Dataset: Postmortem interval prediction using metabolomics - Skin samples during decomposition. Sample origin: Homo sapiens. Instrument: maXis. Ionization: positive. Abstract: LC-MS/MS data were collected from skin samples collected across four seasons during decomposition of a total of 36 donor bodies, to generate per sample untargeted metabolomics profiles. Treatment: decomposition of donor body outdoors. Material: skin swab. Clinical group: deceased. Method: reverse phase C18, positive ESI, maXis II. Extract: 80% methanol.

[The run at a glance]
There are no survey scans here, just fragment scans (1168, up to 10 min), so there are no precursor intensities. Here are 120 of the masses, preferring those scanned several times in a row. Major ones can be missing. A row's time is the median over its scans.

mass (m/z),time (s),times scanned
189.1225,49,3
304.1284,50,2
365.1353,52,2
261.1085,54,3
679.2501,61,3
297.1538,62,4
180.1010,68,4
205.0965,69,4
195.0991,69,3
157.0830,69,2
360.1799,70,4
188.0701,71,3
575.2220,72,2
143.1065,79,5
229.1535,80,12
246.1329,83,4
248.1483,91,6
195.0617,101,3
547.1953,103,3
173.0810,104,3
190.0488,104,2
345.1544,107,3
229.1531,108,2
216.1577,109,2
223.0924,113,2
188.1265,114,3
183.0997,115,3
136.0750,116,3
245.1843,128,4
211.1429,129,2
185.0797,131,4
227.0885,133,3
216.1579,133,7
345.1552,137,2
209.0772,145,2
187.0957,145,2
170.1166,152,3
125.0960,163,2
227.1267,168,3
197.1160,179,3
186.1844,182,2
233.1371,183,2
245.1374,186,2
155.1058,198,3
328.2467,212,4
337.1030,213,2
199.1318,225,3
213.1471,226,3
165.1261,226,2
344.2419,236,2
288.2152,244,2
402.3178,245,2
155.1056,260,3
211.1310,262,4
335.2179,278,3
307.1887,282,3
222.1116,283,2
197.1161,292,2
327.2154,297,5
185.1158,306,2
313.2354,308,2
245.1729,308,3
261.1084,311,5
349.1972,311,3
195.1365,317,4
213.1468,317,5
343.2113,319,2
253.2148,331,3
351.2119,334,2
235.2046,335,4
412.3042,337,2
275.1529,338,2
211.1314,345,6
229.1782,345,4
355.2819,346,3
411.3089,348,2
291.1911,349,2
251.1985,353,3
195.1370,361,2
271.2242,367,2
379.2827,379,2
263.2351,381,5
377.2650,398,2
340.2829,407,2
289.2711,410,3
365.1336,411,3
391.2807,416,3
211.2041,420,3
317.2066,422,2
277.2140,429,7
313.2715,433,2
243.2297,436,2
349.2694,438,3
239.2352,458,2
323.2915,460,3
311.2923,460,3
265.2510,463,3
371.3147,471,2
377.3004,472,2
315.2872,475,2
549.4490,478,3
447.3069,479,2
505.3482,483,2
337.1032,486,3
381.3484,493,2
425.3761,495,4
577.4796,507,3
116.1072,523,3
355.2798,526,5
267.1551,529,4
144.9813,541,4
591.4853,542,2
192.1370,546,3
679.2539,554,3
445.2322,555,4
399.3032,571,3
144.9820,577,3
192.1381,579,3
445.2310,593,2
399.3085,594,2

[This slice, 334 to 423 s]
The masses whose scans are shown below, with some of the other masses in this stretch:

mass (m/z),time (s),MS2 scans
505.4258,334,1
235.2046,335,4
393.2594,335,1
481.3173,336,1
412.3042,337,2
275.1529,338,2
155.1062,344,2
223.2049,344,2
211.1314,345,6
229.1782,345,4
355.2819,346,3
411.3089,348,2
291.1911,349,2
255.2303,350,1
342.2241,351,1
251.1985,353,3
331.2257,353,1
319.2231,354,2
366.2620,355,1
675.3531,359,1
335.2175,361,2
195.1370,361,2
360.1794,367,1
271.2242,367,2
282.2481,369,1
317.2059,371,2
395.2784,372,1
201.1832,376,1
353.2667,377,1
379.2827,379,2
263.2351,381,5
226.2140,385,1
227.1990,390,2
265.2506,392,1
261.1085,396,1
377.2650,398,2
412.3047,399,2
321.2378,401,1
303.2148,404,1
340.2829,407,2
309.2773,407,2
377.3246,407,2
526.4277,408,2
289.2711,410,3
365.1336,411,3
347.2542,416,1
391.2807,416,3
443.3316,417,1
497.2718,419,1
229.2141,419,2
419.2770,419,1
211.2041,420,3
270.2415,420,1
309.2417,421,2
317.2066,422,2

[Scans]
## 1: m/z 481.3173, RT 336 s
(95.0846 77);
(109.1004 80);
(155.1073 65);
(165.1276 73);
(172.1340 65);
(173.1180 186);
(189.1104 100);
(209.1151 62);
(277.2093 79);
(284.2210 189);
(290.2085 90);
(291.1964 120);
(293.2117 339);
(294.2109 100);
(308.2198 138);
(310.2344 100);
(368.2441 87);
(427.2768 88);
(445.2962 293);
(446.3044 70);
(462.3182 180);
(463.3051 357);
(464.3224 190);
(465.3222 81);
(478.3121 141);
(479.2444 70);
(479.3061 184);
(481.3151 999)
Neutral losses: H2O to 463.3051, 2 H2O to 445.2962.

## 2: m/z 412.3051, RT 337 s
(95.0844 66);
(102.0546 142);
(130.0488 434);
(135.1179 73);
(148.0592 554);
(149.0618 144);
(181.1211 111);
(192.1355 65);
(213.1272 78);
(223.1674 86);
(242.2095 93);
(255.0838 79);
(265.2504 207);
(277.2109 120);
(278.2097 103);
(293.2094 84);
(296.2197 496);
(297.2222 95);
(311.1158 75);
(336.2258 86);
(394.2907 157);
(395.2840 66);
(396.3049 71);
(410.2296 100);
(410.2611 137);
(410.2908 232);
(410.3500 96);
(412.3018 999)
C23H42NO5+; most likely C23H41NO5 as [M+H]+. No structure assigned.
Annotated peaks: 412.3018 C23H42NO5+ precursor; 296.2197 C17H30NO3+; 293.2094 C18H29O3+; 278.2097 C17H28NO2+; 265.2504 C18H33O+; 242.2095 C14H28NO2+; 223.1674 C14H23O2+; 213.1272 C15H17O+; 181.1211 C11H17O2+; 148.0592 C5H10NO4+; 135.1179 C10H15+; 130.0488 C5H8NO3+; 102.0546 C4H8NO2+; 95.0844 C7H11+

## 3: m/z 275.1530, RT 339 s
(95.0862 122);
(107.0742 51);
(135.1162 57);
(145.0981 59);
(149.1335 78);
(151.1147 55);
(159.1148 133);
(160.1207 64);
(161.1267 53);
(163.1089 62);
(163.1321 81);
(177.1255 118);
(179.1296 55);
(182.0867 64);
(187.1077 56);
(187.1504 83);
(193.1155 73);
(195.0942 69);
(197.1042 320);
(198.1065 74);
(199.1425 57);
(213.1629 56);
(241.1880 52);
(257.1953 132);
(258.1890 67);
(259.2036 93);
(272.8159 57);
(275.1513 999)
Low-mass fragments fit 149.1335 C11H17+, 95.0862 C7H11+.

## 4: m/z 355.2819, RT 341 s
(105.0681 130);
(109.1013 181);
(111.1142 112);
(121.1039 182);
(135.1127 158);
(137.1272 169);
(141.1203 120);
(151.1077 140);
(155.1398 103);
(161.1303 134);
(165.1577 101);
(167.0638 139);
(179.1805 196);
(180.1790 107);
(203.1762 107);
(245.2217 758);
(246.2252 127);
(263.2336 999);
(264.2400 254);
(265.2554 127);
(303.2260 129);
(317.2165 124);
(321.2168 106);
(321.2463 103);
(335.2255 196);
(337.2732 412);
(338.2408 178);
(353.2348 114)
Composition C21H39O4+; not identified further. Much of the strong signal is not assigned to this ion.

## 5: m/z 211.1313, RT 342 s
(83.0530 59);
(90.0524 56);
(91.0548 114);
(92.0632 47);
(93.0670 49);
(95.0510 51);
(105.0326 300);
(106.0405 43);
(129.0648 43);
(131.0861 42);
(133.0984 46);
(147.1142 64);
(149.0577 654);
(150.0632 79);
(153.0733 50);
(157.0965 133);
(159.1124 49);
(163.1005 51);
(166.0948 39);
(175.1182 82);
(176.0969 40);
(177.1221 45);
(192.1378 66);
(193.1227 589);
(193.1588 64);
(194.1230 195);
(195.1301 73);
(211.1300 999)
Neutral losses: H2O to 193.1227. Low-mass fragments fit 91.0548 C7H7+.

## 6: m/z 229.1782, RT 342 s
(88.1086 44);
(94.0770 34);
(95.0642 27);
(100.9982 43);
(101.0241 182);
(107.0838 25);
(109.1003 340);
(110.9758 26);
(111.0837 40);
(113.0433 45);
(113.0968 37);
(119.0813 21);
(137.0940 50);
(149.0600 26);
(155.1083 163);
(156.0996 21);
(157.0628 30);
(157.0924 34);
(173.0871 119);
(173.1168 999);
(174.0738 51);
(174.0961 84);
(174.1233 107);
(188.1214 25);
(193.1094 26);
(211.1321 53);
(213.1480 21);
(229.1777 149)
C13H25O3+; most likely C13H24O3 as [M+H]+. No structure assigned.
Chance of each structure for C13H24O3 [M+H]+: butyl 8-oxononanoate, CCCCOC(=O)CCCCCCC(C)=O (7%); butyl 3-oxononanoate, CCCCCCC(=O)CC(=O)OCCCC (3%); none of these (90%)
Annotated peaks: 229.1777 C13H25O3+ precursor; 173.1168 C9H17O3+; 155.1083 C9H15O2+; 109.1003 C8H13+; 101.0241 C4H5O3+

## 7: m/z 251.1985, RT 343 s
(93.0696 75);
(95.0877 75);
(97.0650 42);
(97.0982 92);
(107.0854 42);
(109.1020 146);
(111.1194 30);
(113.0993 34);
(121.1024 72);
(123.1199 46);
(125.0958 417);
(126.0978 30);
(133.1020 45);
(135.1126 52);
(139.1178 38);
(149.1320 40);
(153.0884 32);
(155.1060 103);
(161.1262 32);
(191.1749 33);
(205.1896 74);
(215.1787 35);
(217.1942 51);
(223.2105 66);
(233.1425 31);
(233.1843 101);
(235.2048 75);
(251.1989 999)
Ion formula probably C16H27O2+.
Annotated peaks: 251.1989 C16H27O2+ precursor; 215.1787 C16H23+; 155.1060 C9H15O2+; 149.1320 C11H17+; 133.1020 C10H13+; 125.0958 C8H13O+; 121.1024 C9H13+; 109.1020 C8H13+; 107.0854 C8H11+; 97.0650 C6H9O+; 93.0696 C7H9+

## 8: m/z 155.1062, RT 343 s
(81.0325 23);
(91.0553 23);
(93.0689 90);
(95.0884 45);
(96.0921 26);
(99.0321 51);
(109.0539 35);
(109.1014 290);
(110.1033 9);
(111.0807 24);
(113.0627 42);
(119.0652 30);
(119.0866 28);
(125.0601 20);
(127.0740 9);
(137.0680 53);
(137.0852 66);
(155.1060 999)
Composition C9H15O2+; not identified further.
Chance of each structure for C9H14O2 [M+H]+: CC1CC2CCCC2C(=O)O1 (4%); 5-methyl-2-oxabicyclo[4.2.1]nonan-3-one, CC1CC(=O)OC2CCC1C2 (4%); 5-methyl-3a,4,5,6,7,7a-hexahydro-3H-1-benzofuran-2-one, CC1CCC2OC(=O)CC2C1 (3%); none of these (89%)
Annotated peaks: 155.1060 C9H15O2+ precursor; 125.0601 C7H9O2+; 119.0866 C9H11+; 111.0807 C7H11O+; 109.1014 C8H13+; 93.0689 C7H9+; 91.0553 C7H7+; 81.0325 C5H5O+

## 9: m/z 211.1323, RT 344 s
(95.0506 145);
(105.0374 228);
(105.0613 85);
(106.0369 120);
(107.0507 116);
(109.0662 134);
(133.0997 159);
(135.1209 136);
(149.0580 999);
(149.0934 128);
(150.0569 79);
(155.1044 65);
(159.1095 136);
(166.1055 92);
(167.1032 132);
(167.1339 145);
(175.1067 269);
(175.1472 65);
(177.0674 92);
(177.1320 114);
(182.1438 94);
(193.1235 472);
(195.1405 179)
Neutral losses: H2O to 193.1235. Formula candidates: C12H19O3+, score 0.75. Top candidate: [M+H]+ of C12H18O3. Assuming C12H19O3+: peaks explained: 193.1235 C12H17O2+, 149.0580 C9H9O2+, 133.0997 C10H13+, 109.0662 C7H9O+, 107.0507 C7H7O+, 95.0506 C6H7O+.

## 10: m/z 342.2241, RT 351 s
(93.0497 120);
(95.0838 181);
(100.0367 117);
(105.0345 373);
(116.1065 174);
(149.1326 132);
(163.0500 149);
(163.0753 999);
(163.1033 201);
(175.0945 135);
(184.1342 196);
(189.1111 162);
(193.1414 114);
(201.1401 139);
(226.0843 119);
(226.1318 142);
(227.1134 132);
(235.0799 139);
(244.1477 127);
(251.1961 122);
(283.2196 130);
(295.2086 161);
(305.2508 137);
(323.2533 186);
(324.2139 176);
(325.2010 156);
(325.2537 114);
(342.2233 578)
Neutral losses: NH3 to 325.2010, H2O to 324.2139.

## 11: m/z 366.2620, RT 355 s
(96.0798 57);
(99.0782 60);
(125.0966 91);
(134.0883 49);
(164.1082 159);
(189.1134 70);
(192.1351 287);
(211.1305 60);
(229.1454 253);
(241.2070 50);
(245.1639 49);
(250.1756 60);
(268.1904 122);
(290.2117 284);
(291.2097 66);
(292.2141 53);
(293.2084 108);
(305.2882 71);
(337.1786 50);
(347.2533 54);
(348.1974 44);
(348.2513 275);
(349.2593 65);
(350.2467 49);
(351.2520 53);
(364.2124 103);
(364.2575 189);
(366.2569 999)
Formula C21H35NO4 ([M+H]+), rings plus double bonds: 5. No structure assigned.
Annotated peaks: 348.2513 C21H34NO3+; 293.2084 C18H29O3+; 290.2117 C18H28NO2+; 268.1904 C15H26NO3+; 229.1454 C12H21O4+; 189.1134 C9H17O4+; 164.1082 C10H14NO+; 125.0966 C8H13O+; 96.0798 C6H10N+

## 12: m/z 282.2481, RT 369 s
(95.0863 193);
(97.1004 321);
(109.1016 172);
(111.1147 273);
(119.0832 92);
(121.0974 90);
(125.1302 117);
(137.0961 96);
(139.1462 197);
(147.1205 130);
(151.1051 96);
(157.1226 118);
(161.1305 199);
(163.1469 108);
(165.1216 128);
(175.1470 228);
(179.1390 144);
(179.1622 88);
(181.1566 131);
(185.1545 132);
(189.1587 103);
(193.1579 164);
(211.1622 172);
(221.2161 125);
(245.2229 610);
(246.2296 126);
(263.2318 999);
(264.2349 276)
Ion formula probably C18H33O2+. The selected precursor is its M+1 isotope peak.

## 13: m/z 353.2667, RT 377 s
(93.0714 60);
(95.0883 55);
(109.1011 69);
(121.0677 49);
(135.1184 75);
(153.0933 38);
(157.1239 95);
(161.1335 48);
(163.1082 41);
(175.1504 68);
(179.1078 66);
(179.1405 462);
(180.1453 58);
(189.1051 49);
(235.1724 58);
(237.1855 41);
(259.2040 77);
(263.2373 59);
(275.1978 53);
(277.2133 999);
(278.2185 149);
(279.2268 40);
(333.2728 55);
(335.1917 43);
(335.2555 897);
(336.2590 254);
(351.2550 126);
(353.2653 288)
C21H37O4+; most likely C21H36O4 as [M+H]+. No structure assigned.
Annotated peaks: 353.2653 C21H37O4+ precursor; 335.2555 C21H35O3+; 277.2133 C18H29O2+; 275.1978 C18H27O2+; 263.2373 C18H31O+; 259.2040 C18H27O+; 237.1855 C15H25O2+; 179.1078 C11H15O2+; 161.1335 C12H17+; 157.1239 C9H17O2+; 135.1184 C10H15+; 109.1011 C8H13+; 93.0714 C7H9+

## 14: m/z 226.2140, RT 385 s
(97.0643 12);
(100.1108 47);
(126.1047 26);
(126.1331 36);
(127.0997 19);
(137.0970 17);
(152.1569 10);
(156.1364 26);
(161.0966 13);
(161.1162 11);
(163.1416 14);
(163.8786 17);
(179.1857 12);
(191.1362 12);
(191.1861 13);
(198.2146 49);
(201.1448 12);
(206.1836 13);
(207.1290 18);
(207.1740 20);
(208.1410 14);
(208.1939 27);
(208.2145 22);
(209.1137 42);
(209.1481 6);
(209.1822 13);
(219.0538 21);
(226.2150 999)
Ion formula probably C14H28NO+. A better scan would help confirm this.

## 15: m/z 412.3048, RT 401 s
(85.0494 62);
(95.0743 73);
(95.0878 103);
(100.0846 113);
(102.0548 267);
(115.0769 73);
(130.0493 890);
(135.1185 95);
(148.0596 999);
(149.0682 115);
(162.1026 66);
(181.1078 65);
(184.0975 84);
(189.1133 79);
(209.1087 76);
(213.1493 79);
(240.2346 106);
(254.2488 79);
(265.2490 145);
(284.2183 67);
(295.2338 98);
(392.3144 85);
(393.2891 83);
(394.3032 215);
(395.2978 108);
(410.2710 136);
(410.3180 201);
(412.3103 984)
C23H42NO5+; most likely C23H41NO5 as [M+H]+. No structure assigned.
Annotated peaks: 412.3103 C23H42NO5+ precursor; 254.2488 C16H32NO+; 240.2346 C15H30NO+; 213.1493 C12H21O3+; 189.1133 C9H17O4+; 184.0975 C9H14NO3+; 181.1078 C7H17O5+; 148.0596 C5H10NO4+; 135.1185 C10H15+; 130.0493 C5H8NO3+; 115.0769 C6H11O2+; 102.0548 C4H8NO2+

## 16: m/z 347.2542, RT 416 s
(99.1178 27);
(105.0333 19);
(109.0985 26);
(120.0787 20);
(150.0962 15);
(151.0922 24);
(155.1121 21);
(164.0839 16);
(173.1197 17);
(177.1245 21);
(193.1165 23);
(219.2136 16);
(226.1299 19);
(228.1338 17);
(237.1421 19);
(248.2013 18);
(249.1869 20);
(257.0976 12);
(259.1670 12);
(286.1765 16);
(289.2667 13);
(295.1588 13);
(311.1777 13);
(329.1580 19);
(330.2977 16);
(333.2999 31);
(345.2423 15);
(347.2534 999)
Ion formula probably C20H36NaO3+. Another ion of the same compound would help confirm this.

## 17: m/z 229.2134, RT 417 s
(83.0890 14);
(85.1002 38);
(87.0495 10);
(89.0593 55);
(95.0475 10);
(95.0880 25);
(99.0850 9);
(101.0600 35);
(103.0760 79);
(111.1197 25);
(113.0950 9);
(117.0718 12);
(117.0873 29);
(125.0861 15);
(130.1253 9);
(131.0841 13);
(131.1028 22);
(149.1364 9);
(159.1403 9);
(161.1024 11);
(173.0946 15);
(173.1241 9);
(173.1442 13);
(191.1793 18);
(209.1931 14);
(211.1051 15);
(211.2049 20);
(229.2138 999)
Ion formula probably C14H29O2+.

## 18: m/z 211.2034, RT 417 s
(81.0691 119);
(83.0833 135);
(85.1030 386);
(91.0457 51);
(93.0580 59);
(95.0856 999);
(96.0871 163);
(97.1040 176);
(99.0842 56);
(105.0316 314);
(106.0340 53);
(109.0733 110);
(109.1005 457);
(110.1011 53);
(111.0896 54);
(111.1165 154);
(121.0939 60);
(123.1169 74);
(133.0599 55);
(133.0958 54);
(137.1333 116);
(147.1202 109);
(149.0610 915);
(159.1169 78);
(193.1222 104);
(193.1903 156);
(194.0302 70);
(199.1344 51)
C14H27O+; most likely C14H28O2 as [M+H-H2O]+. No structure assigned. A better scan would help confirm this.
Annotated peaks: 137.1333 C10H17+; 123.1169 C9H15+; 111.1165 C8H15+; 109.1005 C8H13+; 95.0856 C7H11+; 85.1030 C6H13+; 81.0691 C6H9+

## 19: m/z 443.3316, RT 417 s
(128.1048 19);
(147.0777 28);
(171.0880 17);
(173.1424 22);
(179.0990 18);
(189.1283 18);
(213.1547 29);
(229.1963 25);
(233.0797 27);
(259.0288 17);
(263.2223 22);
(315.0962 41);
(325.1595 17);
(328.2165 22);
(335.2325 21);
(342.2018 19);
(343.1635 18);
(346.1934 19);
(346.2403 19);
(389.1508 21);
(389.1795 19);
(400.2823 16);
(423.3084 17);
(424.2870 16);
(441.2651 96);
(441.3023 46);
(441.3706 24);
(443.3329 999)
Ion formula probably C23H48NaO6+. Another ion of the same compound would help confirm this.

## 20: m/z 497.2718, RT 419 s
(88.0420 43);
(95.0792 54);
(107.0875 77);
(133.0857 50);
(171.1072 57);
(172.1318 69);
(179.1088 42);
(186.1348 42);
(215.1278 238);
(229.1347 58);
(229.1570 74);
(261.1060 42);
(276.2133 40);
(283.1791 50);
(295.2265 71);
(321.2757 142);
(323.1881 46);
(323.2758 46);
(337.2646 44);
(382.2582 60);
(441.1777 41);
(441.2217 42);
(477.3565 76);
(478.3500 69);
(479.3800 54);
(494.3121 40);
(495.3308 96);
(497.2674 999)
Composition C24H42NaO9+; not identified further. Another ion of the same compound would help confirm this.

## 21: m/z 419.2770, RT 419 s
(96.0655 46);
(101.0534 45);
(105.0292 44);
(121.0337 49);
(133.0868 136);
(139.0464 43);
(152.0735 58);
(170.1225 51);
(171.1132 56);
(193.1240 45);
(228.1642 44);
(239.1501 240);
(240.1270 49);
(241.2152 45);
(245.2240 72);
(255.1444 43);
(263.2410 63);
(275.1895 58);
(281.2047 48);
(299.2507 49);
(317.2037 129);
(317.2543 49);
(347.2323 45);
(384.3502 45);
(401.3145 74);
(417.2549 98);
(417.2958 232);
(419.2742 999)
Ion formula probably C23H40NaO5+. Another ion of the same compound would help confirm this.

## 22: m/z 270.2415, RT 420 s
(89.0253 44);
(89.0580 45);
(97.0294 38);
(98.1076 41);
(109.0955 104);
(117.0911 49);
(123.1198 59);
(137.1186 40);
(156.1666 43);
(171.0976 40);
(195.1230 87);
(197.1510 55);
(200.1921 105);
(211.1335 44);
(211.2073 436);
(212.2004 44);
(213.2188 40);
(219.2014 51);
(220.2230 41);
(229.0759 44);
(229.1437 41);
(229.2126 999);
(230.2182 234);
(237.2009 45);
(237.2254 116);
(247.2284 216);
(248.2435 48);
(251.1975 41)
Ion formula probably C16H32NO2+. Much of the strong signal is not assigned to this ion.

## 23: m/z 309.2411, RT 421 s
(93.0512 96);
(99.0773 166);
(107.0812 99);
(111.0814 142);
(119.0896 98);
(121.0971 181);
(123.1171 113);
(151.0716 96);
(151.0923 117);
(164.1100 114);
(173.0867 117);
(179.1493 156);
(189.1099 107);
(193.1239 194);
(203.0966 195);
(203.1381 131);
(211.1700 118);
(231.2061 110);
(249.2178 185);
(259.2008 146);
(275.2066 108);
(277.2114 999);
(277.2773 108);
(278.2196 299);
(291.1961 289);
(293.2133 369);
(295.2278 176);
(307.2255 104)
Ion formula probably C19H33O3+. A better scan would help confirm this. Much of the strong signal is not assigned to this ion.

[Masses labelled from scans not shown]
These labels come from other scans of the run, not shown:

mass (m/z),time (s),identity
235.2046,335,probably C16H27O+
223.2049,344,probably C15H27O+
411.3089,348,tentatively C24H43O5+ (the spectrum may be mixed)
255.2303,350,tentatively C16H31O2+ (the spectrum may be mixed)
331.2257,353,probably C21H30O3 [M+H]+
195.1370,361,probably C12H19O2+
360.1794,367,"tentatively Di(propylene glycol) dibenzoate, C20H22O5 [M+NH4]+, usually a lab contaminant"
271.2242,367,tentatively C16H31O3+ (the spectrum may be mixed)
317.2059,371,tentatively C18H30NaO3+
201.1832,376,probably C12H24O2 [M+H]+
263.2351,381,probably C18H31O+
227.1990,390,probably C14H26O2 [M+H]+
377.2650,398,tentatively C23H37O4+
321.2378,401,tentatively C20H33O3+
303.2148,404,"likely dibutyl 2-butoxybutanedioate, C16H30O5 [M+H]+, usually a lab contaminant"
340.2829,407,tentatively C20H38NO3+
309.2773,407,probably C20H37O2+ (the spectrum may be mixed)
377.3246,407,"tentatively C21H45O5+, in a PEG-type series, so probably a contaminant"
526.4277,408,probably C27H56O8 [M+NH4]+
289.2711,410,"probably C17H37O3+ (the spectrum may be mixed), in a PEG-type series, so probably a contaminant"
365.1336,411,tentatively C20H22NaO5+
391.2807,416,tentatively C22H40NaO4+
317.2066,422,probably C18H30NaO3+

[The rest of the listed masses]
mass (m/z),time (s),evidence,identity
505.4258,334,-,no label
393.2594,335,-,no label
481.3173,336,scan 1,no label
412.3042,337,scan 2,probably C23H41NO5 [M+H]+
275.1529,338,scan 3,no label
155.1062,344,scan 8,C9H15O2+
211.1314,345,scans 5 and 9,no label
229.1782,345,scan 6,probably C13H24O3 [M+H]+
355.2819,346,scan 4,probably C21H39O4+ (the spectrum may be mixed)
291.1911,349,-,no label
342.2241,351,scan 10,no label
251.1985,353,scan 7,tentatively C16H27O2+
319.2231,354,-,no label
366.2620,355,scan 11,probably C21H35NO4 [M+H]+
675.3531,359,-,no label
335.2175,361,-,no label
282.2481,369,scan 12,perhaps an isotope peak of C18H33O2+
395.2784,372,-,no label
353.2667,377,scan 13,probably C21H36O4 [M+H]+
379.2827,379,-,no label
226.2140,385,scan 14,tentatively C14H28NO+
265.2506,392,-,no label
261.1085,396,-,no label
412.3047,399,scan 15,probably C23H41NO5 [M+H]+
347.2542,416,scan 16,tentatively C20H36NaO3+
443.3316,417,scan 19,tentatively C23H48NaO6+
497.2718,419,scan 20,probably C24H42NaO9+
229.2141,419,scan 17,tentatively C14H29O2+
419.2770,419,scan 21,tentatively C23H40NaO5+
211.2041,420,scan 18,probably C14H28O2 [M+H-H2O]+
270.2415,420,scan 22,tentatively C16H32NO2+ (the spectrum may be mixed)
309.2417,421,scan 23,tentatively C19H33O3+ (the spectrum may be mixed)